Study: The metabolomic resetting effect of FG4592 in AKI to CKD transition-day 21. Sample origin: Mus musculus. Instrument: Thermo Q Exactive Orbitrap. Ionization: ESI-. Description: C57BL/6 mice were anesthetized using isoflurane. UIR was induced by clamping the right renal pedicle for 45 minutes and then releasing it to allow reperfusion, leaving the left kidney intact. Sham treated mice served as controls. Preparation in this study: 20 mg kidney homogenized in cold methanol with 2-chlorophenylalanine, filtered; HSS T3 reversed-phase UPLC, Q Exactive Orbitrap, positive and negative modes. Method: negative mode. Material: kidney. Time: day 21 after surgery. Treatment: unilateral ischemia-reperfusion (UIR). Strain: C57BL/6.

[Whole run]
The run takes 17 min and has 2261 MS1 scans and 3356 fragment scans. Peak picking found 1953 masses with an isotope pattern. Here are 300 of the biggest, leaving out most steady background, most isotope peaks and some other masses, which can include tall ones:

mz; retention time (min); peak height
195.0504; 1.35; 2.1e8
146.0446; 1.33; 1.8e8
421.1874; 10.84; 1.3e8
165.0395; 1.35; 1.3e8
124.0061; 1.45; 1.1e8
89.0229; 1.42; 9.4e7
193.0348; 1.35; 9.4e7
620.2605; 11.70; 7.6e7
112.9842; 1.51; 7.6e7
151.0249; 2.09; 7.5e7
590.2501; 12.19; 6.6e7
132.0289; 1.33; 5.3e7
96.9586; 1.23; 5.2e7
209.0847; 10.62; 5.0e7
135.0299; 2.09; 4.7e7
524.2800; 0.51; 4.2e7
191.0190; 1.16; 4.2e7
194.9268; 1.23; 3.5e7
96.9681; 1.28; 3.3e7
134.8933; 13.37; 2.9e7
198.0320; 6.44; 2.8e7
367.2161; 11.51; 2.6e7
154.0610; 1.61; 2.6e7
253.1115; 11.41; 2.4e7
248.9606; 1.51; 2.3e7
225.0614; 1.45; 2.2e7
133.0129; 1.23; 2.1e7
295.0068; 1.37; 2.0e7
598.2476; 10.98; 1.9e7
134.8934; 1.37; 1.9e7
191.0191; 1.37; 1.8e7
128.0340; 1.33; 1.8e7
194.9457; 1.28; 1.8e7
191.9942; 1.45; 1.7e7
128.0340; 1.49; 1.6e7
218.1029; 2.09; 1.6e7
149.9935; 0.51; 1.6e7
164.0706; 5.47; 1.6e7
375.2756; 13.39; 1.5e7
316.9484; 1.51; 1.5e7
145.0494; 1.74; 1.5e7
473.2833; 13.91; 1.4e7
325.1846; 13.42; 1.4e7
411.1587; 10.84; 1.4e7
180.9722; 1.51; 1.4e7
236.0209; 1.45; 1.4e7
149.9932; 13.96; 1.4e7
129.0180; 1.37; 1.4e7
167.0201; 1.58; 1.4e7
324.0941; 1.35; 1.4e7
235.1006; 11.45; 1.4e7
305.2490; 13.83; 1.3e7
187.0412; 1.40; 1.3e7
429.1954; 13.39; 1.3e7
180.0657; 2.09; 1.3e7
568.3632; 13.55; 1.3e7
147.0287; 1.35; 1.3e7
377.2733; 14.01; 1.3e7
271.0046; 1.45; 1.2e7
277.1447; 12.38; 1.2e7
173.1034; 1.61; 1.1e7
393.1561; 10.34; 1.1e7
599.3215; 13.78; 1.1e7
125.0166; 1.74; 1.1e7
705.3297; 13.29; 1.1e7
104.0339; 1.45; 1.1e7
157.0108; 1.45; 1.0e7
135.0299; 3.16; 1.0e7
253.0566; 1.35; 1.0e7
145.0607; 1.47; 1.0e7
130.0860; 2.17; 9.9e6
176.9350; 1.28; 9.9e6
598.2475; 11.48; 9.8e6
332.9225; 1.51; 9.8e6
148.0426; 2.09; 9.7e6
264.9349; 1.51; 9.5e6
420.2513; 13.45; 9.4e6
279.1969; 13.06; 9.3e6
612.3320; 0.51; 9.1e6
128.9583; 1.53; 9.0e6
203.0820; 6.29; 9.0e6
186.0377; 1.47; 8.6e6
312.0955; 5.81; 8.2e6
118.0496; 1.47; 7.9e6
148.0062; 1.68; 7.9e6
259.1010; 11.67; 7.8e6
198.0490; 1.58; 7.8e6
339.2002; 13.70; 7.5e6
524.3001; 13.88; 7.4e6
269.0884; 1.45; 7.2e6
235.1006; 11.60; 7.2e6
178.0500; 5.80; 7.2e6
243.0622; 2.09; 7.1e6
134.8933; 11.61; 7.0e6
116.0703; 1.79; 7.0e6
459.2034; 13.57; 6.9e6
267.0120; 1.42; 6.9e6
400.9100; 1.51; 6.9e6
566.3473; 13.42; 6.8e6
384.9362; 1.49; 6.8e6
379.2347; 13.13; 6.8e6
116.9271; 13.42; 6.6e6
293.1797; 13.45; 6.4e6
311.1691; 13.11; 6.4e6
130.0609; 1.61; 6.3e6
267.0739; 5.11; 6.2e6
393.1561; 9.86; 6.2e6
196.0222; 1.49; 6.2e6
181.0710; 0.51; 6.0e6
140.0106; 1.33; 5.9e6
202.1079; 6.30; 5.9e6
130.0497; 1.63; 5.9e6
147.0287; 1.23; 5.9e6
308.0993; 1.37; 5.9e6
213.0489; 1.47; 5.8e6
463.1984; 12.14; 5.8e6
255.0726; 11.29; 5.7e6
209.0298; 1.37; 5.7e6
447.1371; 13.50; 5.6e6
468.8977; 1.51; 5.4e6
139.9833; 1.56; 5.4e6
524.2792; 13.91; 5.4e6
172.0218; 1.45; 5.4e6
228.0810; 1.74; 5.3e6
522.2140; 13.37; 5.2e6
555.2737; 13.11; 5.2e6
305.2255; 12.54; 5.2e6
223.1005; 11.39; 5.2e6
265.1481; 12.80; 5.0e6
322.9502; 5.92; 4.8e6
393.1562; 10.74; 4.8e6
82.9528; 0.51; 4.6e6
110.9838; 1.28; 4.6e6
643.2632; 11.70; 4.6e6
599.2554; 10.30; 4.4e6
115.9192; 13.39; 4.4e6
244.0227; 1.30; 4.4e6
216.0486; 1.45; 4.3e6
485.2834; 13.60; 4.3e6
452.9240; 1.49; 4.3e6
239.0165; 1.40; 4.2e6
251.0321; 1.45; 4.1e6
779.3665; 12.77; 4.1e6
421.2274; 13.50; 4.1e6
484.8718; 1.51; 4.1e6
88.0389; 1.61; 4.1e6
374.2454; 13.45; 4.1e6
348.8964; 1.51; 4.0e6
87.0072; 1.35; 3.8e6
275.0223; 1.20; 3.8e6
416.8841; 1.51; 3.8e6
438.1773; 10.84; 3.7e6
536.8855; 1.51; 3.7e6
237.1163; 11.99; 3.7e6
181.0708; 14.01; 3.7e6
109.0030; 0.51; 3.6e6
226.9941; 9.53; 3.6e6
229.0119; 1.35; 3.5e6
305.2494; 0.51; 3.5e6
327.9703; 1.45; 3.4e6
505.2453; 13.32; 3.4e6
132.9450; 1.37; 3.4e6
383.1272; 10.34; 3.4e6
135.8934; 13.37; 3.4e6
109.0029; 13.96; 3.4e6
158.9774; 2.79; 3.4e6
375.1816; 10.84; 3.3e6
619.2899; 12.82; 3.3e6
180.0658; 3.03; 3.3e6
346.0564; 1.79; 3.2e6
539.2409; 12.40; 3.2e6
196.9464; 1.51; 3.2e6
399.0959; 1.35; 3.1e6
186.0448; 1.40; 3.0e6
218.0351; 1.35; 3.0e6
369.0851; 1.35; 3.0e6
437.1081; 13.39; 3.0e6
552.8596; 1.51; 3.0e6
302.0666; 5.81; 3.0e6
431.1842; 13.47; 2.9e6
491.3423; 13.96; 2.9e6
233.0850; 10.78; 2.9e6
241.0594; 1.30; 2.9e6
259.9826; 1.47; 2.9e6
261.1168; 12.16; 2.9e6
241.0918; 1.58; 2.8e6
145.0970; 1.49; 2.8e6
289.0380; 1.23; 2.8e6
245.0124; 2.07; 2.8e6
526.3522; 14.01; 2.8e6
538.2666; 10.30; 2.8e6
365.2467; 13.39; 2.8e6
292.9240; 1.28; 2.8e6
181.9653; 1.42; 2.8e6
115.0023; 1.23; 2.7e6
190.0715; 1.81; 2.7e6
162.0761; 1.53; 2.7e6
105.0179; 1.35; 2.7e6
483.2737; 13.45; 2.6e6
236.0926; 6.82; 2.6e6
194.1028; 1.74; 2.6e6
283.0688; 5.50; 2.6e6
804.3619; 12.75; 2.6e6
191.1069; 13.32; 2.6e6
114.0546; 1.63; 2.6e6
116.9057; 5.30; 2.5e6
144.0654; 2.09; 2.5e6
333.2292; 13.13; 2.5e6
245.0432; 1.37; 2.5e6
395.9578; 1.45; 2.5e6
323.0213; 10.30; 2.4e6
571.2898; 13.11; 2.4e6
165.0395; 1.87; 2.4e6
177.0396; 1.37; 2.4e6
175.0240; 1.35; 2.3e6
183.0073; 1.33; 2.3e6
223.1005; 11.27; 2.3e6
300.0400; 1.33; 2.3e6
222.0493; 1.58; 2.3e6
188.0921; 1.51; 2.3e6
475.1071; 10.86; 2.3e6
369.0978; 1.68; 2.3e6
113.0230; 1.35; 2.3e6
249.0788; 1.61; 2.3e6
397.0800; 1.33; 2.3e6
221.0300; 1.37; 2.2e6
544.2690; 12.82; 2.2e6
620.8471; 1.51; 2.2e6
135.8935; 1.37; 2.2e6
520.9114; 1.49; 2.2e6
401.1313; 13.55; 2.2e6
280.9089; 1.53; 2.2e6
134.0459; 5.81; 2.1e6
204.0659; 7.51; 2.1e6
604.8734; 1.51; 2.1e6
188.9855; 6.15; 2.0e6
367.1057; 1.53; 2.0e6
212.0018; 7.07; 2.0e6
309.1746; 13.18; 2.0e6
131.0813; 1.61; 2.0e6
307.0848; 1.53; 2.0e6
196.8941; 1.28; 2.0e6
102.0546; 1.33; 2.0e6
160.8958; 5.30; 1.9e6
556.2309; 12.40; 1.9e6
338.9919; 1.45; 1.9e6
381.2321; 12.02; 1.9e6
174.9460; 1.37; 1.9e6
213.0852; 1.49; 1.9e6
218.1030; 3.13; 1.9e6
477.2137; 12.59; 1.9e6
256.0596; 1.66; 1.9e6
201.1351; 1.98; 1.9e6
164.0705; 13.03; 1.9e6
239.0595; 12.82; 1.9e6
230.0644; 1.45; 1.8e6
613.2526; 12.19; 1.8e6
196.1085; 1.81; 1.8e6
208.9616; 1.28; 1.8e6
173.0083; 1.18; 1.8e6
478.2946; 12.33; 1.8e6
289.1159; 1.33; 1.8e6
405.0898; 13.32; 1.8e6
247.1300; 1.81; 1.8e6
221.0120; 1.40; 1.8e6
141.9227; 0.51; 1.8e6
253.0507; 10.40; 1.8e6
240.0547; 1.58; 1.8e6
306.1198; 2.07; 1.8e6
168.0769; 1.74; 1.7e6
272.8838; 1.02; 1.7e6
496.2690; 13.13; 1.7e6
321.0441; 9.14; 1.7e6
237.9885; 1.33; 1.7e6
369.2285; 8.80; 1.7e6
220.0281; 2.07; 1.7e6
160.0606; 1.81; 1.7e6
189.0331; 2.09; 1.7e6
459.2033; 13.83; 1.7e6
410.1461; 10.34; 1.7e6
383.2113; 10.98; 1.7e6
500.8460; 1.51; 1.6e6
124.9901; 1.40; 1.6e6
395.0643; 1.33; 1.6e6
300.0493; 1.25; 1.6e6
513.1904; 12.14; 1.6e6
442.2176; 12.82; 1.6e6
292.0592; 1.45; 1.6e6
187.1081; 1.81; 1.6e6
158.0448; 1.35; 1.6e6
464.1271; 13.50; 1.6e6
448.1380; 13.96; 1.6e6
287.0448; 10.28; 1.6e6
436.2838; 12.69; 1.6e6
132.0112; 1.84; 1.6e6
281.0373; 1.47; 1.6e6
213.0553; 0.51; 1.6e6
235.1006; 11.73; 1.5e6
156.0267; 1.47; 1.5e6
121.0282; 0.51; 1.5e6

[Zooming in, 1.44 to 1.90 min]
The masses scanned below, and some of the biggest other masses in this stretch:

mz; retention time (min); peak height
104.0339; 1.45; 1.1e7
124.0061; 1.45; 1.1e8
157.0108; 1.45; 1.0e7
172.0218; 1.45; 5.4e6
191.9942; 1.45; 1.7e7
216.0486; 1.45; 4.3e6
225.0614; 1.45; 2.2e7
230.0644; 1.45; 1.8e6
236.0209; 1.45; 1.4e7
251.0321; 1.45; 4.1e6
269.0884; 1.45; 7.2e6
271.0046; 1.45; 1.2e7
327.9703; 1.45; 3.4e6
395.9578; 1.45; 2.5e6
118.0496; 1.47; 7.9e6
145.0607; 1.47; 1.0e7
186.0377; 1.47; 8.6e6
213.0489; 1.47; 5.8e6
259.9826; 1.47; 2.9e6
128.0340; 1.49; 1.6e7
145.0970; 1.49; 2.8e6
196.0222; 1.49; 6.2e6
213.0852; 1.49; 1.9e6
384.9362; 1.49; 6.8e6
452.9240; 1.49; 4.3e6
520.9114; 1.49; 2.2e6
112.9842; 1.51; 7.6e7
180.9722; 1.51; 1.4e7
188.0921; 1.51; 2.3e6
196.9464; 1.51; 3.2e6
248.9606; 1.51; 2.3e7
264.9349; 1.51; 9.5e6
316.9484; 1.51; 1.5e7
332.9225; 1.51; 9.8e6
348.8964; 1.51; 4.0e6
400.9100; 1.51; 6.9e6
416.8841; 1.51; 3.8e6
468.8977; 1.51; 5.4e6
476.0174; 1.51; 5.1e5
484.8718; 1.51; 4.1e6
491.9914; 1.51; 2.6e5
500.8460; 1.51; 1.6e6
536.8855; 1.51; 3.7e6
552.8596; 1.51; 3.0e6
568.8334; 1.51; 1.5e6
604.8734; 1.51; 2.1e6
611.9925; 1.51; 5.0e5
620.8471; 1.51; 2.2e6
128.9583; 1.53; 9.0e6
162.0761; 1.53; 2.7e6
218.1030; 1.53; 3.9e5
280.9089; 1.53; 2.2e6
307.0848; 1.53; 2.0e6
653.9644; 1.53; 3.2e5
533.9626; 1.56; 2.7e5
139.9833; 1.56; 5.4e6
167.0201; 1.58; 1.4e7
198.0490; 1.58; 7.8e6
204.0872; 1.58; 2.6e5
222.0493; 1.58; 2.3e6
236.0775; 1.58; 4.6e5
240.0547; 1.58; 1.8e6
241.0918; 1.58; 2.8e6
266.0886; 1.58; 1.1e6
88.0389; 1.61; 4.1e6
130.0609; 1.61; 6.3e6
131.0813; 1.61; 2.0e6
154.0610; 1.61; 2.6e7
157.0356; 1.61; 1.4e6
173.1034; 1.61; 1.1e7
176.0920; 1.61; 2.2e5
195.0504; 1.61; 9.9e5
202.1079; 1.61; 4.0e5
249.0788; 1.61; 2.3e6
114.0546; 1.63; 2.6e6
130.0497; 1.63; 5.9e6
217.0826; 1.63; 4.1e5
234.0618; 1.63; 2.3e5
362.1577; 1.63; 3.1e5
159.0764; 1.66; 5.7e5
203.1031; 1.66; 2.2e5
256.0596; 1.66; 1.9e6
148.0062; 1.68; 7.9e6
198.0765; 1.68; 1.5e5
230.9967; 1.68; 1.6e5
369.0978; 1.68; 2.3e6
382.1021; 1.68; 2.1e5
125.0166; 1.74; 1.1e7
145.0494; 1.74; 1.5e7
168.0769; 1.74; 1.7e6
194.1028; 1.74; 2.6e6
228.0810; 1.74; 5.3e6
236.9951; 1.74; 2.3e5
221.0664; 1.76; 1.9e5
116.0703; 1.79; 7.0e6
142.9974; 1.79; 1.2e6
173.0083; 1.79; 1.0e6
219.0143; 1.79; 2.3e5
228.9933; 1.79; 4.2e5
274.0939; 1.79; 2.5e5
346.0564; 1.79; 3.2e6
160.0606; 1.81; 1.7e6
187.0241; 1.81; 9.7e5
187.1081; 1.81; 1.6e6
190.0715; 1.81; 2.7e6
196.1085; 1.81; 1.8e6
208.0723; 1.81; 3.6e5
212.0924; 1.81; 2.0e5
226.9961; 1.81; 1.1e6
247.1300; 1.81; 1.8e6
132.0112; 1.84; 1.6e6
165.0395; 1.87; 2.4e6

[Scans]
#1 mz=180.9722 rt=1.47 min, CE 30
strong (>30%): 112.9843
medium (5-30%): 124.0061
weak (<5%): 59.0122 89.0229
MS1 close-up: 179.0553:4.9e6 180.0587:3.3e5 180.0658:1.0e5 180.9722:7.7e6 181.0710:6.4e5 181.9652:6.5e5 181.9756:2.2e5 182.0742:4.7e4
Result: Tentative formulas, best first: C3H5N2O3S2-, score 0.28.

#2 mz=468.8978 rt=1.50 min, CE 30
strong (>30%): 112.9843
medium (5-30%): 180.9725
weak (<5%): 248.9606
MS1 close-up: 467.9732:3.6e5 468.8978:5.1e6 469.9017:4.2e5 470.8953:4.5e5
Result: Likely salt cluster ion: C7H3O10F6Na3K-.

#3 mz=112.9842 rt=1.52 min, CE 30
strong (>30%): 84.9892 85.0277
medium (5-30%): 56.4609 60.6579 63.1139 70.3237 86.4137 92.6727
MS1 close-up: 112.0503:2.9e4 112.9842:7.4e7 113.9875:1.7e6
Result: Tentatively Trifluoroacetic acid, O=C(O)C(F)(F)F (C2HF3O2, [M-H]-). This scan alone may not settle the call.
Possible structures for C2HF3O2 [M-H]- (probability): Trifluoroacetic acid, O=C(O)C(F)(F)F, p=0.70 | other, p=0.30
Assigned peaks: 84.9892: CF3O- loss of CO

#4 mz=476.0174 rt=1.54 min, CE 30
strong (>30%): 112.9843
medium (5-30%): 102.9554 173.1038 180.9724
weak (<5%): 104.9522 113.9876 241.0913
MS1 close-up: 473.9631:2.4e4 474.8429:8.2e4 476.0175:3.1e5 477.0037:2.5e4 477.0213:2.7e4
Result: Reads as inorganic or metal-containing ion.

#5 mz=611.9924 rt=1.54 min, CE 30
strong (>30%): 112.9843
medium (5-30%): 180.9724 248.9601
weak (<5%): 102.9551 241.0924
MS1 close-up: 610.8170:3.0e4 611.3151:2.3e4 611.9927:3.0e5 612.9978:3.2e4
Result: Reads as inorganic or metal-containing ion.

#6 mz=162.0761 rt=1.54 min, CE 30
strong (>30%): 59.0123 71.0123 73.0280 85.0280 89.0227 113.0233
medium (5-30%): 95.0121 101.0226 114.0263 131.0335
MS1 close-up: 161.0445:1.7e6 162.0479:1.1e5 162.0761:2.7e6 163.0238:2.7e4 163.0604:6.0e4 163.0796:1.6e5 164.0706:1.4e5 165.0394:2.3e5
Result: C6H12NO4-; most likely C6H13NO4 as [M-H]-. No structure assigned.
Assigned peaks: 131.0335: C5H7O4- loss of CH5N | 113.0233: C5H5O3- | 101.0226: C4H5O3- loss of C2H7NO | 95.0121: C5H3O2- | 89.0227: C3H5O3- loss of C3H7NO | 85.0280: C4H5O2- loss of C2H7NO2 | 73.0280: C3H5O2- loss of C3H7NO2 | 71.0123: C3H3O2- loss of C3H9NO2 | 59.0123: C2H3O2- loss of C4H9NO2

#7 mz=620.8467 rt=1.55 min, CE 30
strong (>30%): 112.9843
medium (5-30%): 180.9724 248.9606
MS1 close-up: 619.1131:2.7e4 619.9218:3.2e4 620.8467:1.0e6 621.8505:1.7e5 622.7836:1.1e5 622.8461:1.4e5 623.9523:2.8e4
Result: Reads as inorganic or metal-containing ion.

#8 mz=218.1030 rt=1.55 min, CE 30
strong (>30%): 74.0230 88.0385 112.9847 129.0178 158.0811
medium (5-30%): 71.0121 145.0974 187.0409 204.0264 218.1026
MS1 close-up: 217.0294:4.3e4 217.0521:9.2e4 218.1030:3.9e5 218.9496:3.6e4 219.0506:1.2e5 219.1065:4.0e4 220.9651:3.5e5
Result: Ion formula C9H16NO5-; adduct and structure open.
Assigned peaks: 218.1026: C9H16NO5- precursor | 158.0811: C7H12NO3- loss of C2H4O2 | 129.0178: C5H5O4- loss of C4H11NO | 88.0385: C3H6NO2- loss of C6H10O3 | 74.0230: C2H4NO2- loss of C7H12O3 | 71.0121: C3H3O2- loss of C6H13NO3

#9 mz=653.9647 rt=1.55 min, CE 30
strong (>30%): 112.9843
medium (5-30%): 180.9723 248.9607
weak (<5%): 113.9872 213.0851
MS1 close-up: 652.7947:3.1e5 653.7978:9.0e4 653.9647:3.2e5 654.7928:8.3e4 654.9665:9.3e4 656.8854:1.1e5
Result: Reads as inorganic or metal-containing ion.

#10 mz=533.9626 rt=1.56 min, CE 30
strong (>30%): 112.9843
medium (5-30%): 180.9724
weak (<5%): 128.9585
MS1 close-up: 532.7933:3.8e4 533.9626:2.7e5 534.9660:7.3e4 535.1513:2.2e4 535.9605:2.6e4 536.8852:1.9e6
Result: Reads as inorganic or metal-containing ion.

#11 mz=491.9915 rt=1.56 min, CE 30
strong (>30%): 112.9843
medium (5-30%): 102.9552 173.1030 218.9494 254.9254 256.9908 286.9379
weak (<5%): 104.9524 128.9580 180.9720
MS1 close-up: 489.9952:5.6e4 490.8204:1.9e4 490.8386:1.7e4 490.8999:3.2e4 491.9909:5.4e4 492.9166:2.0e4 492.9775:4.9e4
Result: Reads as inorganic or metal-containing ion.

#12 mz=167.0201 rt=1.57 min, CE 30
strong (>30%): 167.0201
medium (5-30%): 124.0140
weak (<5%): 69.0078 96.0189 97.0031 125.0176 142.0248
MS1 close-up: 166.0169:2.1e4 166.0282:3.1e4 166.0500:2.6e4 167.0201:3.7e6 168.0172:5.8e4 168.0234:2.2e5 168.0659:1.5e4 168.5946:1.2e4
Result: [M-H]- of Uric acid (C5H4N4O3); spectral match. O=c1[nH]c(=O)c2[nH]c(=O)[nH]c2[nH]1.
Assigned peaks: 167.0201: C5H3N4O3- precursor | 124.0140: C4H2N3O2- loss of HNCO | 97.0031: C3HN2O2- loss of C2H2N2O | 96.0189: C3H2N3O- loss of C2HNO2 | 69.0078: C2HN2O- loss of C3H2N2O2

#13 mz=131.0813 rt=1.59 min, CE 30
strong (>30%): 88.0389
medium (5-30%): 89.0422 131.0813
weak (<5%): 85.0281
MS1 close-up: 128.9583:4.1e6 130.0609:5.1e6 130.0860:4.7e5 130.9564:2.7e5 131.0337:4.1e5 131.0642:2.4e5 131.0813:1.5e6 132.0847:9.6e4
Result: C5H11N2O2-; most likely C5H12N2O2 as [M-H]-. No structure assigned.
Assigned peaks: 131.0813: C5H11N2O2- precursor | 88.0389: C3H6NO2- loss of C2H5N

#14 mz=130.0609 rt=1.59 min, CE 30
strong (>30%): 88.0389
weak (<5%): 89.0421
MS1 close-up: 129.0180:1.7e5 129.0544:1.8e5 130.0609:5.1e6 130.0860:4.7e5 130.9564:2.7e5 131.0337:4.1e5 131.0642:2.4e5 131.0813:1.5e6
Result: C4H8N3O2-; most likely C4H9N3O2 as [M-H]-. No structure assigned.
Possible structures for C4H9N3O2 [M-H]- (probability): Creatine, CN(CC(=O)O)C(=N)N, p=0.27 | 2-carbamimidamidopropanoic acid, CC(NC(=N)N)C(=O)O, p=0.13 | other, p=0.60
Assigned peaks: 88.0389: C3H6NO2- loss of CH2N2

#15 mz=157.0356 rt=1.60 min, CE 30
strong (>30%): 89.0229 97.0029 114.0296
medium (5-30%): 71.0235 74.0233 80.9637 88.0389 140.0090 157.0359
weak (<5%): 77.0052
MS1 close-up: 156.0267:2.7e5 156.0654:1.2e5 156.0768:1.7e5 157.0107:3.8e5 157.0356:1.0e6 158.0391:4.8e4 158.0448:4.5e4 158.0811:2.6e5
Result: [M-H]- of C4H6N4O3. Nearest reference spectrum Allantoin, NC(=O)NC1NC(=O)NC1=O; the fit is partial, so an isomer is as likely.
Assigned peaks: 157.0359: C4H5N4O3- precursor | 140.0090: C4H2N3O3- loss of NH3 | 114.0296: C3H4N3O2- loss of HNCO | 97.0029: C3HN2O2- loss of CH4N2O | 71.0235: C2H3N2O- loss of C2H2N2O2

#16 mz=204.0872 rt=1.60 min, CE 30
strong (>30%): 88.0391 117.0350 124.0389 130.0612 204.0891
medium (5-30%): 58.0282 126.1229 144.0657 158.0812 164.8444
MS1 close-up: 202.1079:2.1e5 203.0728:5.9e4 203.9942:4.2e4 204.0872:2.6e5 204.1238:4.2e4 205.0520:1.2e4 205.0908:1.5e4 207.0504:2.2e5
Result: Tentative composition C8H14NO5-.
Assigned peaks: 158.0812: C7H12NO3- loss of CH2O2 | 144.0657: C6H10NO3- loss of C2H4O2 | 124.0389: C6H6NO2- | 88.0391: C3H6NO2- loss of C5H8O3 | 58.0282: C2H4NO- loss of C6H10O4

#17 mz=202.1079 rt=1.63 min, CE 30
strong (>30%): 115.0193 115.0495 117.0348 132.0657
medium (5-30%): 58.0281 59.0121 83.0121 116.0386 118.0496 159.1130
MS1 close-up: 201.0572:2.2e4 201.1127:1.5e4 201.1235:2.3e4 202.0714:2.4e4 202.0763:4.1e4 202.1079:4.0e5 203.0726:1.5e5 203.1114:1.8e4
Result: Ion formula C9H16NO4-; adduct and structure open. This scan alone may not settle the call.
Assigned peaks: 132.0657: C5H10NO3- loss of C4H6O | 118.0496: C4H8NO3- loss of C5H8O | 117.0348: C8H5O- | 83.0121: C4H3O2- loss of C5H13NO2 | 59.0121: C2H3O2- loss of C7H13NO2 | 58.0281: C2H4NO- loss of C7H12O3

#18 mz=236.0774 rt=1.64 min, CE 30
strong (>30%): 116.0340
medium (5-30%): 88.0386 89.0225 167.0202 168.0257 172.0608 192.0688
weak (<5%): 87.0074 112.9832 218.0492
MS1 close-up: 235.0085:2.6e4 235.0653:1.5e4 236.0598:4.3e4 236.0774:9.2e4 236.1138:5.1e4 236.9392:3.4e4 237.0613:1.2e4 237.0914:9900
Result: Ion formula C8H14NO7-; adduct and structure open.
Assigned peaks: 172.0608: C7H10NO4- loss of CH2O2 + H2O | 116.0340: C4H6NO3- loss of C4H8O4 | 89.0225: C3H5O3- loss of C5H9NO4 | 88.0386: C3H6NO2- loss of C5H8O5 | 87.0074: C3H3O3- loss of C5H11NO4

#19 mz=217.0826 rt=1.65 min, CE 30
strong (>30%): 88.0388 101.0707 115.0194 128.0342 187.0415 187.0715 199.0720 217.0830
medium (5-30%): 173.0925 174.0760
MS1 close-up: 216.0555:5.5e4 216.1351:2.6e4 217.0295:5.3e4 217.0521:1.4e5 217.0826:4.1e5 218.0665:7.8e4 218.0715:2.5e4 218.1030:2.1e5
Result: Ion formula C8H13N2O5-; adduct and structure open. Likely class: Carboxylic acids and derivatives.
Assigned peaks: 217.0830: C8H13N2O5- precursor | 199.0720: C8H11N2O4- loss of H2O | 187.0715: C7H11N2O4- loss of CH2O | 174.0760: C7H12NO4- loss of HNCO | 173.0925: C7H13N2O3- loss of CO2 | 128.0342: C5H6NO3- loss of C3H7NO2 | 101.0707: C4H9N2O- loss of C4H4O4 | 88.0388: C3H6NO2- loss of C5H7NO3

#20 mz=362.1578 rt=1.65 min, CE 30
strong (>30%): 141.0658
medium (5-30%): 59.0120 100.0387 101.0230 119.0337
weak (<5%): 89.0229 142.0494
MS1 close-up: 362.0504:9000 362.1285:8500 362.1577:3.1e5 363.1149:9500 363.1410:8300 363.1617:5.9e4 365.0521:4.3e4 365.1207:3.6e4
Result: Tentative formulas, best first: C12H29NO9P-, score 0.40. Low-mass fragments fit 59.0120 C2H3O2-.

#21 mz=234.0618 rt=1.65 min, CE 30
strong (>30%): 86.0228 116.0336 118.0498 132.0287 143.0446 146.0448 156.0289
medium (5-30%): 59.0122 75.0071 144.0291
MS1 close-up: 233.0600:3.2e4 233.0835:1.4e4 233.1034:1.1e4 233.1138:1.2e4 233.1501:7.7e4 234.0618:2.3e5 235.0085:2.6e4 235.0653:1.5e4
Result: Low-mass fragments fit 116.0336 C4H6NO3-, 86.0228 C3H4NO2-, 75.0071 C2H3O3-, 59.0122 C2H3O2-.

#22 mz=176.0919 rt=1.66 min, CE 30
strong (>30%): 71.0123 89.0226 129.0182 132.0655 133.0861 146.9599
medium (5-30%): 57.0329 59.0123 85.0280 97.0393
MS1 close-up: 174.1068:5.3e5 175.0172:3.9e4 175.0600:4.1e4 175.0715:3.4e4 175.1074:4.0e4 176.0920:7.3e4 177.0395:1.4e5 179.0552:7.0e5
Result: Tentative composition C7H14NO4-. Another ion of the same compound would help confirm this.
Assigned peaks: 133.0861: C6H13O3- loss of HNCO | 132.0655: C5H10NO3- loss of C2H4O | 89.0226: C3H5O3- loss of C4H9NO | 85.0280: C4H5O2- loss of C3H9NO2 | 71.0123: C3H3O2- loss of C4H11NO2 | 59.0123: C2H3O2- loss of C5H11NO2 | 57.0329: C3H5O- loss of C4H9NO3

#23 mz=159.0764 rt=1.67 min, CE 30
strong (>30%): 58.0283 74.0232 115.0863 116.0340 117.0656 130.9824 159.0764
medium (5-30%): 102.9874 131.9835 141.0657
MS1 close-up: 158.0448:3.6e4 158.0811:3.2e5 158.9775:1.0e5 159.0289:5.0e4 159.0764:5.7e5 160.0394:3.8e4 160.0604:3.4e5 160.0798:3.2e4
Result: C6H11N2O3-; most likely C6H12N2O3 as [M-H]-. No structure assigned.
Possible structures for C6H12N2O3 [M-H]- (probability): 4-Acetamido-2-aminobutanoic acid, CC(=O)NCCC(N)C(=O)O, p=0.23 | 2-(4-aminobutanoylamino)acetic acid, NCCCC(=O)NCC(=O)O, p=0.12 | other, p=0.65
Assigned peaks: 159.0764: C6H11N2O3- precursor | 141.0657: C6H9N2O2- loss of H2O | 117.0656: C4H9N2O2- loss of C2H2O | 116.0340: C4H6NO3- loss of C2H5N | 115.0863: C5H11N2O- loss of CO2 | 74.0232: C2H4NO2- loss of C4H7NO | 58.0283: C2H4NO- loss of C4H7NO2

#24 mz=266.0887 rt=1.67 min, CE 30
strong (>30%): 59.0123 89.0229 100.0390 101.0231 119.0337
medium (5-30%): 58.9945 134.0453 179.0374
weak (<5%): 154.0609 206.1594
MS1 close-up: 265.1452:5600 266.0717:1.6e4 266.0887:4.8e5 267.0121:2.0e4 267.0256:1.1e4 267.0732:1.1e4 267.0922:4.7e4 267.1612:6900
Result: C8H15NO6, seen as [M+HCOO]-. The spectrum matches N-acetylglucosamine, CC(=O)NC1C(O)OC(CO)C(O)C1O (MSI level 2). Could also be N-Acetyl-D-Mannosamine (CC(O)=NC(C=O)C(O)C(O)C(O)CO).
Assigned peaks: 119.0337: C4H7O4- loss of C5H9NO4 | 101.0231: C4H5O3- loss of C5H11NO5 | 100.0390: C4H6NO2- loss of C5H10O6 | 89.0229: C3H5O3- loss of C6H11NO5 | 59.0123: C2H3O2-

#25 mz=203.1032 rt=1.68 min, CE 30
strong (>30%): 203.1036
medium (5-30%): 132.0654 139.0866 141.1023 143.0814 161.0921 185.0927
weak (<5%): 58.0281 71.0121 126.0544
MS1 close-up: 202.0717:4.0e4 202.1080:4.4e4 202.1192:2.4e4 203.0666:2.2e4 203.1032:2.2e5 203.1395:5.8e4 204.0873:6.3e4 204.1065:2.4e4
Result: Ion formula C8H15N2O4-; adduct and structure open.
Assigned peaks: 203.1036: C8H15N2O4- precursor | 185.0927: C8H13N2O3- loss of H2O | 161.0921: C6H13N2O3- loss of C2H2O | 143.0814: C6H11N2O2- loss of C2H4O2 | 141.1023: C7H13N2O- loss of CH2O3 | 139.0866: C7H11N2O- loss of CH2O2 + H2O | 132.0654: C5H10NO3- loss of C3H5NO | 126.0544: C6H8NO2- loss of C2H7NO2 | 71.0121: C3H3O2- loss of C5H12N2O2 | 58.0281: C2H4NO- loss of C6H11NO3

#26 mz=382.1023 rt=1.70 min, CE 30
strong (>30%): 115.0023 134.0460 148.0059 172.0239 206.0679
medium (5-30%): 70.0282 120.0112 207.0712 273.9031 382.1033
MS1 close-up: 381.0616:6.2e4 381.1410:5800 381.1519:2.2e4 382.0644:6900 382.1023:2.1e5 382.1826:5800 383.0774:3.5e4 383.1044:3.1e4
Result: [M-H]- of C14H17N5O8, probably S-N6-succinyladenosine, O=C(O)CC(Nc1ncnc2c1ncn2C1OC(CO)C(O)C1O)C(=O)O. This scan alone may not settle the call.
Possible structures for C14H17N5O8 [M-H]- (probability): S-N6-succinyladenosine, O=C(O)CC(Nc1ncnc2c1ncn2C1OC(CO)C(O)C1O)C(=O)O, p=0.85 | other, p=0.15
Assigned peaks: 115.0023: C4H3O4- (*C(CC(=O)O)C(=O)O) | 70.0282: C3H4NO-

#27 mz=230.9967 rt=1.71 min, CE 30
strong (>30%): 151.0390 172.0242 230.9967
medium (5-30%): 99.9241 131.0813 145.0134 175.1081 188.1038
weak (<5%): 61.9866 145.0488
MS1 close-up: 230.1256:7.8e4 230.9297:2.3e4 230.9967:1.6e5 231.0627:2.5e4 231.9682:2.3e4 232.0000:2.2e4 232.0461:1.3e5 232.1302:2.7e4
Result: C8H7O6S-; most likely C8H8O6S as [M-H]-. No structure assigned.
Assigned peaks: 230.9967: C8H7O6S- precursor | 151.0390: C8H7O3- loss of SO3 | 145.0134: C5H5O5- loss of C3H2OS

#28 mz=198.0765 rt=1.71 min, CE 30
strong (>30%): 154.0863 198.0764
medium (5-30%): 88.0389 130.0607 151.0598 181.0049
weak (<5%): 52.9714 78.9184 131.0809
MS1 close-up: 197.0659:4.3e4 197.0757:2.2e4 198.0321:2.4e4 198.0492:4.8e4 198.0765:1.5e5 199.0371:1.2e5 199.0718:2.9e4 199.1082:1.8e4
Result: Ion formula C9H12NO4-; adduct and structure open.
Assigned peaks: 198.0764: C9H12NO4- precursor | 154.0863: C8H12NO2- loss of CO2 | 88.0389: C3H6NO2- loss of C6H6O2

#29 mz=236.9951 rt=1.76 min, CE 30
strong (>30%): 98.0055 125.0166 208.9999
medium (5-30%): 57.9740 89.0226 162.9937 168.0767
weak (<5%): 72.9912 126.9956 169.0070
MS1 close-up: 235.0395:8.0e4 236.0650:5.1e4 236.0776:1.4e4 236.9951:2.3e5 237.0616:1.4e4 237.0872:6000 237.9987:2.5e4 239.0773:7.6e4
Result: Tentative formulas, best first: C9H5N2O4S-, score 0.21. Losses from the precursor: CO to 208.9999, C2H2O3 to 162.9937.

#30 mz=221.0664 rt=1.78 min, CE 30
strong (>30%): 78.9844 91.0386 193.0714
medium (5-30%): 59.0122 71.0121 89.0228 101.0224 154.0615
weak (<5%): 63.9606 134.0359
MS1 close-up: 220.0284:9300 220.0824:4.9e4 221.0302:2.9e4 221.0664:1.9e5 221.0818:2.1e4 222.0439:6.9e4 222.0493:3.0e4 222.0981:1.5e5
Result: Losses from the precursor: CO to 193.0714, C5H8O4 to 89.0228, C6H10O5 to 59.0122. Low-mass fragments fit 91.0386 C3H7O3-, 89.0228 C3H5O3-, 71.0121 C3H3O2-, 59.0122 C2H3O2-.

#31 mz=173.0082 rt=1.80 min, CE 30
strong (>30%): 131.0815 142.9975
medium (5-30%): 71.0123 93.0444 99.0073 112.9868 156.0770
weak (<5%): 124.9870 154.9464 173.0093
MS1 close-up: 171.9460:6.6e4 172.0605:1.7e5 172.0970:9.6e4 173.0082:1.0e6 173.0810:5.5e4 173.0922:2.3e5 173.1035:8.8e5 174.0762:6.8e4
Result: Ion formula C6H5O6-; adduct and structure open. The spectrum may be mixed.

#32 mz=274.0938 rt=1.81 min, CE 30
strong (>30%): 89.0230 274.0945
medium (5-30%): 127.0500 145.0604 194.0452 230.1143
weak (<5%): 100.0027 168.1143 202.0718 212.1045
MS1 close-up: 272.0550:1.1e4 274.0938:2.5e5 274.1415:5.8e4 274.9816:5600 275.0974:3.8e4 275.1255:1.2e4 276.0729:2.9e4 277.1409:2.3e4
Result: Low-mass fragments fit 89.0230 C3H5O3-.

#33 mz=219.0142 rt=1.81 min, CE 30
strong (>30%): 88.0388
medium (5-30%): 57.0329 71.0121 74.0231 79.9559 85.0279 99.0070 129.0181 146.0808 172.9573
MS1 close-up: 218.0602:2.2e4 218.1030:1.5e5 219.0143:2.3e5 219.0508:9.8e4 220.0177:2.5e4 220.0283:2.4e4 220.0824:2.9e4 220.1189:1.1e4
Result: Ion formula C7H7O8-; adduct and structure open. Another ion of the same compound would help confirm this.

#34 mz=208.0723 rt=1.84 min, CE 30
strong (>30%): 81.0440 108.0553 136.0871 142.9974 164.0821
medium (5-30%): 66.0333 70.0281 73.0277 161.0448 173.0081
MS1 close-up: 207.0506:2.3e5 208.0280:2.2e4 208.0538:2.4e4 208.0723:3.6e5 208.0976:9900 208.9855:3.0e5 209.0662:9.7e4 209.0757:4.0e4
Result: C9H10N3O3-; most likely C9H11N3O3 as [M-H]-. No structure assigned. Likely class: Carboxylic acids and derivatives.
Possible structures for C9H11N3O3 [M-H]- (probability): O=CC=CNC(Cc1cnc[nH]1)C(=O)O (in silico), p=0.14 | other, p=0.86
Assigned peaks: 164.0821: C8H10N3O- loss of CO2 | 136.0871: C7H10N3- loss of C2O3 | 108.0553: C5H6N3- loss of C4H4O3 | 81.0440: C4H5N2- loss of C5H5NO3 | 73.0277: C3H5O2- loss of C6H5N3O | 70.0281: C3H4NO- loss of C6H6N2O2 | 66.0333: C4H4N- loss of C5H6N2O3

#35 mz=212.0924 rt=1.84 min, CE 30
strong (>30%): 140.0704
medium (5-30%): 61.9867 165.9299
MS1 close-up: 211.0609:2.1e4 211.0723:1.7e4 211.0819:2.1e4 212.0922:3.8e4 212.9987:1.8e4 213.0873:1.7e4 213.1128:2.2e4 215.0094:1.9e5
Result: C10H14NO4-; most likely C10H15NO4 as [M-H]-. No structure assigned.
Possible structures for C10H15NO4 [M-H]- (probability): ethyl 4,5-dioxo-1-propan-2-ylpyrrolidine-3-carboxylate, CCOC(=O)C1CN(C(C)C)C(=O)C1=O, p=0.21 | other, p=0.79
Assigned peaks: 140.0704: C7H10NO2- loss of C3H4O2

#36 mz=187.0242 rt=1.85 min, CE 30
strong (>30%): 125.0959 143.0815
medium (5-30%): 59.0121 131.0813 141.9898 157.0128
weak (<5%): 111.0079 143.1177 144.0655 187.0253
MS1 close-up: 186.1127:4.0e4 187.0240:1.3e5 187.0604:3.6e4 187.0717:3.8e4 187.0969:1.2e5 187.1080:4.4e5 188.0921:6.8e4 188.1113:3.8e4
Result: Low-mass fragments fit 59.0121 C2H3O2-. The spectrum may be mixed.

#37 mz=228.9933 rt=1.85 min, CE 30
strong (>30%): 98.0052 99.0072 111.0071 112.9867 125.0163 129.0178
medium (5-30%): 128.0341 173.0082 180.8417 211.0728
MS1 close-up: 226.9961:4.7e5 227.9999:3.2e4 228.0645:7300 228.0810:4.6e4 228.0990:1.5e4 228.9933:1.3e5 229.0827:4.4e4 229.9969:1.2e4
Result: Tentative composition C6H8ClO7-. What was isolated is the M+2 isotope of that ion.

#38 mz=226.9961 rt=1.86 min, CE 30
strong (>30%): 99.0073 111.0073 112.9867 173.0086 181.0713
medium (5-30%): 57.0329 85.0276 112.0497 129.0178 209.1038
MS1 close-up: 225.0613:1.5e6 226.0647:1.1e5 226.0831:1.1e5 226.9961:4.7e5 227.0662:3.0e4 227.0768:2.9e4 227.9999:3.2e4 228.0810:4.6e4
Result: C6H8ClO7-; most likely C6H9ClO7 as [M-H]-. No structure assigned.
Possible structures (probability): O=C1OC(C(O)CO)C2(O)OC12O as [M+Cl]-, p=0.08 | 5-[(1S)-1,2-dihydroxyethyl]-4-hydroperoxyoxolane-2,3-dione, O=C1OC(C(O)CO)C(OO)C1=O as [M+Cl]-, p=0.07 | 5-[(1S)-1,2-dihydroxyethyl]-3,3-dihydroxyoxolane-2,4-dione, O=C1OC(C(O)CO)C(=O)C1(O)O as [M+Cl]-, p=0.06 | O=C(O)C(O)C(O)C(Cl)C(O)C(=O)O as [M-H]- (in silico), p=0.04 | other, p=0.75
Assigned peaks: 173.0086: C6H5O6- | 129.0178: C5H5O4- loss of CH3ClO3 | 112.9867: C4HO4- | 111.0073: C5H3O3- | 99.0073: C4H3O3- loss of C2H5ClO4 | 85.0276: C4H5O2- loss of C2H3ClO5 | 57.0329: C3H5O- loss of C3H3ClO6

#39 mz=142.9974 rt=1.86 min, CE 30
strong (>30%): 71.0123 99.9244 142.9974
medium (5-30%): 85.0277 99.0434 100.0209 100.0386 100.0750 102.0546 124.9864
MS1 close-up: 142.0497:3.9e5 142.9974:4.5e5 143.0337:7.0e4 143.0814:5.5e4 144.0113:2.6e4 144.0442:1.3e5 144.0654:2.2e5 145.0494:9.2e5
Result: Tentative composition C5H3O5-.

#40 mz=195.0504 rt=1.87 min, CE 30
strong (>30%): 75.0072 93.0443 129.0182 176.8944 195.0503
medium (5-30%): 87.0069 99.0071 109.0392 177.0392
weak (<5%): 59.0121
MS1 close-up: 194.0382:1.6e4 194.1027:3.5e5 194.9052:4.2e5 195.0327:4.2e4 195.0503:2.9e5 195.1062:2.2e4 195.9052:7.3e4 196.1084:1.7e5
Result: Ion formula C6H11O7-; adduct and structure open. This scan alone may not settle the call. The spectrum may be mixed.

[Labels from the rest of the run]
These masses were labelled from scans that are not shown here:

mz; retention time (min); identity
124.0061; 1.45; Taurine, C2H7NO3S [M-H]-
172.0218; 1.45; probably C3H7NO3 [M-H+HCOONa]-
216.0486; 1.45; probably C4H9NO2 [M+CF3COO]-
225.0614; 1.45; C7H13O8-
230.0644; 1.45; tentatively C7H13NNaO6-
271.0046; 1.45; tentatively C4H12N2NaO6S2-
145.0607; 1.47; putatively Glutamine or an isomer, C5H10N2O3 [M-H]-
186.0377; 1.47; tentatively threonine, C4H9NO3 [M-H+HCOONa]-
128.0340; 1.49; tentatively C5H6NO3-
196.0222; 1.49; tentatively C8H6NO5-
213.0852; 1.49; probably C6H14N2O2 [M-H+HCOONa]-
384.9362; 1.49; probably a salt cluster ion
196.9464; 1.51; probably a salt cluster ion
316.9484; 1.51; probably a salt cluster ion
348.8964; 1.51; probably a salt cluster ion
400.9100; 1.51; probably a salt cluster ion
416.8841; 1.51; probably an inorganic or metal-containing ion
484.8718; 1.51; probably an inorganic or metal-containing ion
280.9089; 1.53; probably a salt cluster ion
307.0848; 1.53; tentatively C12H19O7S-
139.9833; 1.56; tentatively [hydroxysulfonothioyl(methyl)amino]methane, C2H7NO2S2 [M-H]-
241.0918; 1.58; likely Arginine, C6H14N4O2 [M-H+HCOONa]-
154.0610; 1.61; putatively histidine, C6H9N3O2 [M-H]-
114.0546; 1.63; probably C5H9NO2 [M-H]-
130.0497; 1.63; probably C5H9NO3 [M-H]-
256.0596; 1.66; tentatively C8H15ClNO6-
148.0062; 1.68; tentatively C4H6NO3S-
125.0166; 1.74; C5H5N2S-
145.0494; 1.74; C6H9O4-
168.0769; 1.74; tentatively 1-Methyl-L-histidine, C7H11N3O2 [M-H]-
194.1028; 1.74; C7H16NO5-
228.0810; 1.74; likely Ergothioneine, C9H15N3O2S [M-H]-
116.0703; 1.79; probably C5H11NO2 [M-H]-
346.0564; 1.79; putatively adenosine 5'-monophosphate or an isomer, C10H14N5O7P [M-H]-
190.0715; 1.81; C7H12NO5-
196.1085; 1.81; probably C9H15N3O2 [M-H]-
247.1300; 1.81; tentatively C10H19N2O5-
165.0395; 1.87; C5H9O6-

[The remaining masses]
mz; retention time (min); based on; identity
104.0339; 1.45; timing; probably [M-H]- of the molecule that gives 172.0218 (C3H7NO3)
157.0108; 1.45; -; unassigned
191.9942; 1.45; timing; probably [M-H+HCOONa]- of the molecule that gives 124.0061 (Taurine)
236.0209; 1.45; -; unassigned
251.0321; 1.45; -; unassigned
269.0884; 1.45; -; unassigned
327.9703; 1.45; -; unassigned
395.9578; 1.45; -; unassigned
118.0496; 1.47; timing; probably [M-H]- of the molecule that gives 186.0377 (tentatively threonine)
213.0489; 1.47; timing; probably [M-H+HCOONa]- of the molecule that gives 145.0607 (putatively Glutamine or an isomer)
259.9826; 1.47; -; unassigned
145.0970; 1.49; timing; probably [M-H]- of the molecule that gives 213.0852 (C6H14N2O2)
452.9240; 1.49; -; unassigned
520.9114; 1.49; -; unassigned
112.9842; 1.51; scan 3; tentatively Trifluoroacetic acid, C2HF3O2 [M-H]-, usually a lab contaminant
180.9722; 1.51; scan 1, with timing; probably [M-H+HCOONa]- of the molecule that gives 112.9842 (tentatively Trifluoroacetic acid), usually a lab contaminant
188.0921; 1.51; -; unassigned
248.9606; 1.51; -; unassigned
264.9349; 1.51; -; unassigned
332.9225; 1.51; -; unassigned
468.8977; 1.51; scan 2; probably a salt cluster ion
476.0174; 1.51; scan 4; probably an inorganic or metal-containing ion
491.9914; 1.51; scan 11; probably an inorganic or metal-containing ion
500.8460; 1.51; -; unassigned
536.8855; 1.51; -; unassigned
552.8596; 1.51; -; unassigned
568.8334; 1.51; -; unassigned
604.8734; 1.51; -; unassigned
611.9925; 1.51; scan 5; probably an inorganic or metal-containing ion
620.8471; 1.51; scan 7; probably an inorganic or metal-containing ion
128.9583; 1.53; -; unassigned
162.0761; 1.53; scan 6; probably C6H13NO4 [M-H]-
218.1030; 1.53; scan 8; C9H16NO5-
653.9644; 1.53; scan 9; probably an inorganic or metal-containing ion
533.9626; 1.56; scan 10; probably an inorganic or metal-containing ion
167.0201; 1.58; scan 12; putatively Uric acid, C5H4N4O3 [M-H]-
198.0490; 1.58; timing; probably [M-H+HCOONa]- of the molecule that gives 130.0609 (C4H9N3O2)
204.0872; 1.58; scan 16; tentatively C8H14NO5-
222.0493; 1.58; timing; probably [M-H+HCOONa]- of the molecule that gives 154.0610 (putatively histidine)
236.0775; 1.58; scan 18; C8H14NO7-
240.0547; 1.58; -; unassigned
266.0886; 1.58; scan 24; putatively N-acetylglucosamine or an isomer, C8H15NO6 [M+HCOO]-
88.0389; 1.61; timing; probably an in-source fragment of the molecule that gives 130.0609 (C4H9N3O2)
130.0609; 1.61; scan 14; probably C4H9N3O2 [M-H]-
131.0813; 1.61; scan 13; probably C5H12N2O2 [M-H]-
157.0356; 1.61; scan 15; tentatively Allantoin or an isomer, C4H6N4O3 [M-H]-
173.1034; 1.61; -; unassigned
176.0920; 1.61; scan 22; tentatively C7H14NO4-
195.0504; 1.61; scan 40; probably C6H11O7- (the spectrum may be mixed)
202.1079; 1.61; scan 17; probably C9H16NO4-
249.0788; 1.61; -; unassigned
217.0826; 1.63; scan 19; C8H13N2O5-
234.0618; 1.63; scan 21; unassigned
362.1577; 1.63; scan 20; unassigned
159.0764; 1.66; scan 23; probably C6H12N2O3 [M-H]-
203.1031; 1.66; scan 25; C8H15N2O4-
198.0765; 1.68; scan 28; C9H12NO4-
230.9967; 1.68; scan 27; probably C8H8O6S [M-H]-
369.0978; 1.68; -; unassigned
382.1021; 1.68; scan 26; likely S-N6-succinyladenosine, C14H17N5O8 [M-H]-
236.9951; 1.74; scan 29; unassigned
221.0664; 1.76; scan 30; unassigned
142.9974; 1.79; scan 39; tentatively C5H3O5-
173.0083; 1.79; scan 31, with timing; C6H5O6-, probably an in-source fragment of the molecule that gives 226.9961 (C6H9ClO7)
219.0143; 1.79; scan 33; probably C7H7O8-
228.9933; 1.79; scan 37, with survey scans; probably an isotope peak of 226.9961
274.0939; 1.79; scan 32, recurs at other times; unassigned (perhaps background, or a peak's tail)
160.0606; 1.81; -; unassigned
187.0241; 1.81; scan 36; unassigned
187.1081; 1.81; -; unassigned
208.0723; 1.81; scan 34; probably C9H11N3O3 [M-H]-
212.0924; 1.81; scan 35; probably C10H15NO4 [M-H]-
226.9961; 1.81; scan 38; probably C6H9ClO7 [M-H]-
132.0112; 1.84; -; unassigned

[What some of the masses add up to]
- At 1.45 min, 2 masses probably come from one molecule, Taurine (C2H7NO3S): 124.0061 [M-H]- and 191.9942 [M-H+HCOONa]-.
- At 1.45 min, 2 masses probably come from one molecule, C3H7NO3: 172.0218 [M-H+HCOONa]- and 104.0339 [M-H]-.
- At 1.47 min, 2 masses probably come from one molecule, putatively Glutamine or an isomer (C5H10N2O3): 145.0607 [M-H]- and 213.0489 [M-H+HCOONa]-.
- At 1.47 min, 2 masses probably come from one molecule, tentatively threonine (C4H9NO3): 186.0377 [M-H+HCOONa]- and 118.0496 [M-H]-.
- At 1.49 min, 2 masses probably come from one molecule, C6H14N2O2: 213.0852 [M-H+HCOONa]- and 145.0970 [M-H]-.
- At 1.51 min, 2 masses probably come from one molecule, tentatively Trifluoroacetic acid (C2HF3O2), usually a lab contaminant: 112.9842 [M-H]- and 180.9722 [M-H+HCOONa]-.
- At 1.61 min, 2 masses probably come from one molecule, putatively histidine (C6H9N3O2): 154.0610 [M-H]- and 222.0493 [M-H+HCOONa]-.
- At 1.61 min, 3 masses probably come from one molecule, C4H9N3O2: 130.0609 [M-H]-, 198.0490 [M-H+HCOONa]- and 88.0389 fragment.
- At 1.81 min, 2 masses probably come from one molecule, C6H9ClO7: 226.9961 [M-H]- and 173.0083 fragment.